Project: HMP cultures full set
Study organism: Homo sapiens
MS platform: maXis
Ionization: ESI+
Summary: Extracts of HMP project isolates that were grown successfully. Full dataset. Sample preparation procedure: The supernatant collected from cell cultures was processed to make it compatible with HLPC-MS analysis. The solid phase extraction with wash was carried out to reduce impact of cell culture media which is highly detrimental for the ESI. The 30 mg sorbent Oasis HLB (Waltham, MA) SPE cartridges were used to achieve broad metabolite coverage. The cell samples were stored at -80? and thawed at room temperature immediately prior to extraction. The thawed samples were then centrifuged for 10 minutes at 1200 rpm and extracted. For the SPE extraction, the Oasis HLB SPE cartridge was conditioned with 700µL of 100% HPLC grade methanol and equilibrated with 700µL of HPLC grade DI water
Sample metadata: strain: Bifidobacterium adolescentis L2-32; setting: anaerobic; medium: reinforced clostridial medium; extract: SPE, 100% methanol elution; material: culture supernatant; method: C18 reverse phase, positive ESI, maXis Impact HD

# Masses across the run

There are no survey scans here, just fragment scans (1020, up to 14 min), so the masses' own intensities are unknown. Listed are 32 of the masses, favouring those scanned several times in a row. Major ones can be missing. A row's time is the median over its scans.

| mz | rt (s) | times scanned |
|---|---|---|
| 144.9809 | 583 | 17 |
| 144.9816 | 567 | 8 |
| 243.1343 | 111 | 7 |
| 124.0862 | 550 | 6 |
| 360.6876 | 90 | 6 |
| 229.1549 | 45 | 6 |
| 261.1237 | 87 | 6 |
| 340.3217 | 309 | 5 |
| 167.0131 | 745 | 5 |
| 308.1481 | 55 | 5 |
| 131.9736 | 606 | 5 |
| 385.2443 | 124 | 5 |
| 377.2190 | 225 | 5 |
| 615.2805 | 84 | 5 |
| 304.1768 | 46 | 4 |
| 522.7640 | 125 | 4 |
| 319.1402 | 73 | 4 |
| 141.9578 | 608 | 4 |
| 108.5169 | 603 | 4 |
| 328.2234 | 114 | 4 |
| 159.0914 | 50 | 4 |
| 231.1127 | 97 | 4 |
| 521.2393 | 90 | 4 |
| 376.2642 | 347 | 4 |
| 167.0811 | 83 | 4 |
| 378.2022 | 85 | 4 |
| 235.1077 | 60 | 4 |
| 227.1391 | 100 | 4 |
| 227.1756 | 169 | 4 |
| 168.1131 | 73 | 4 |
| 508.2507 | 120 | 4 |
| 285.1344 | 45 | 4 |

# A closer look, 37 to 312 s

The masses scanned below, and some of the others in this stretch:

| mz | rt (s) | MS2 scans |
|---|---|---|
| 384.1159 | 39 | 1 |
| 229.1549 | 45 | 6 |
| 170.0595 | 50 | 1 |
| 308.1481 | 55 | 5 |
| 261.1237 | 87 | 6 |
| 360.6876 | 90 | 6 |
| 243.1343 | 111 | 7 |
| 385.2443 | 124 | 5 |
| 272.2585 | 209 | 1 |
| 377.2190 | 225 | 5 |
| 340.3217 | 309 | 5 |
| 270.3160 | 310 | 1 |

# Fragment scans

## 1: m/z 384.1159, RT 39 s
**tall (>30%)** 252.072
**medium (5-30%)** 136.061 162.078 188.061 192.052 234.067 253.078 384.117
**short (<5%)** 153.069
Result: Formula C14H17N5O8, ion [M+H]+. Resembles S-N6-succinyladenosine (O=C(O)CC(Nc1ncnc2c1ncn2C1OC(CO)C(O)C1O)C(=O)O) but not peak for peak; possibly an isomer. Compound class: Nucleosides, nucleotides, and analogues > Purine nucleosides.
Annotated peaks:
  m/z 384.117 precursor
  m/z 252.072 C9H10N5O4+ (C5H8O4 lost)
  m/z 192.052 C7H6N5O2+ (C7H12O6 lost)

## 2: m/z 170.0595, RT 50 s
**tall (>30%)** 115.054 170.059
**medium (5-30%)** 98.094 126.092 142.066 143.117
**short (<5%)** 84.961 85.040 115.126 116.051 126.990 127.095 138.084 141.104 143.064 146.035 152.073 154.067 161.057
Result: Ion C11H8NO+, likely [M+H]+ of C11H7NO; structure open.
Annotated peaks:
  m/z 170.059 precursor
  m/z 142.066 C10H8N+ (CO lost)
  m/z 115.054 C9H7+ (C2HNO lost)

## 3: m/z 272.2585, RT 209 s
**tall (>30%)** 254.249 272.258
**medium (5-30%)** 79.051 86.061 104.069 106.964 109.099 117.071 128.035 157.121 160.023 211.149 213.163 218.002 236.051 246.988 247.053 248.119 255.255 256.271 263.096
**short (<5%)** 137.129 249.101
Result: Ion formula C16H34NO2+; adduct and structure open.
Annotated peaks:
  m/z 272.258 precursor
  m/z 254.249 C16H32NO+ (H2O lost)
  m/z 157.121 C9H17O2+ (C7H17N lost)
  m/z 104.069 C4H10NO2+ (C12H24 lost)
  m/z 86.061 C4H8NO+ (C12H26O lost)
Candidates for C16H33NO2 [M+H]+, with the chance of each:
  17% 3-dehydrohexadecasphinganine, CCCCCCCCCCCCCC(=O)C(N)CO
  83% none of these

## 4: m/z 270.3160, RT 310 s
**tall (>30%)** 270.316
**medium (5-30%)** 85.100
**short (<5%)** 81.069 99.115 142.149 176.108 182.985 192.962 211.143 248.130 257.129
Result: Ion formula C18H40N+; adduct and structure open. Likely class: Organonitrogen compounds.
Annotated peaks:
  m/z 270.316 precursor
  m/z 85.100 C6H13+ (C12H27N lost)

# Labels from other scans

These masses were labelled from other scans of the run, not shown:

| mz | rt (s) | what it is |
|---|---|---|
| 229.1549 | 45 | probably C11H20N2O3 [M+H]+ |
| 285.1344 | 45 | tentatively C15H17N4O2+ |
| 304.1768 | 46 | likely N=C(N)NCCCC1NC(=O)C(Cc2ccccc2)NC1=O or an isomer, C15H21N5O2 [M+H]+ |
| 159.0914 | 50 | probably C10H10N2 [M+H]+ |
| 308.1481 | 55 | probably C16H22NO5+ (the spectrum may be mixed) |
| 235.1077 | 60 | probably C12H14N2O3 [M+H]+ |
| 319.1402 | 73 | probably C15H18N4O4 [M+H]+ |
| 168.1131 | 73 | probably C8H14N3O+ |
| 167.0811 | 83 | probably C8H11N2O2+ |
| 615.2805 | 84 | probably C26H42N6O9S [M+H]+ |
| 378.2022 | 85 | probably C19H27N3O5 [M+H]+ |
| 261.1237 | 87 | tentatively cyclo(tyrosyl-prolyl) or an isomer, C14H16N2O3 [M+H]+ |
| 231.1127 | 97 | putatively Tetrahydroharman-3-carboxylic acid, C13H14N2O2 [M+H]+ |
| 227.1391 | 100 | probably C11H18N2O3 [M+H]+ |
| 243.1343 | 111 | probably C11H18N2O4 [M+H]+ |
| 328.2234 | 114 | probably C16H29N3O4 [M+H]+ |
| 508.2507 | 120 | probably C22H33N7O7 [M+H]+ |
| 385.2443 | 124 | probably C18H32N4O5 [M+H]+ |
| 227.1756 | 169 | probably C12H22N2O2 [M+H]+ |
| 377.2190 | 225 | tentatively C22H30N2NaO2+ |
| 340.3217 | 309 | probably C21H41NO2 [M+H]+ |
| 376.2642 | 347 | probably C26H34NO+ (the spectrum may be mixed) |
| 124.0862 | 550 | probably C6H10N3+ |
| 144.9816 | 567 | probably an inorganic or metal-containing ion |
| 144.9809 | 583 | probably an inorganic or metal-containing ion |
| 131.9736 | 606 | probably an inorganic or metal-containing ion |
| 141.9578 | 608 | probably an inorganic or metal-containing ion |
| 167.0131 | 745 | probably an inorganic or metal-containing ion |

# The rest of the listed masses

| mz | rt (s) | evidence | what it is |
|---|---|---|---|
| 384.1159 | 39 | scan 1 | tentatively S-N6-succinyladenosine or an isomer, C14H17N5O8 [M+H]+ |
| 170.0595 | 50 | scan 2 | probably C11H7NO [M+H]+ |
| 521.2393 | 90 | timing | probably [2M+H]+ of the molecule that gives 261.1237 (tentatively cyclo(tyrosyl-prolyl) or an isomer) |
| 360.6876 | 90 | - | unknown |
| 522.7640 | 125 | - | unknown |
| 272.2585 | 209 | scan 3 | C16H34NO2+ |
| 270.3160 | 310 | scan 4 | C18H40N+ |
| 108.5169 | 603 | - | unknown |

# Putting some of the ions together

- At 87 s, 2 masses probably come from one molecule, tentatively cyclo(tyrosyl-prolyl) or an isomer (C14H16N2O3): 261.1237 [M+H]+ and 521.2393 [2M+H]+.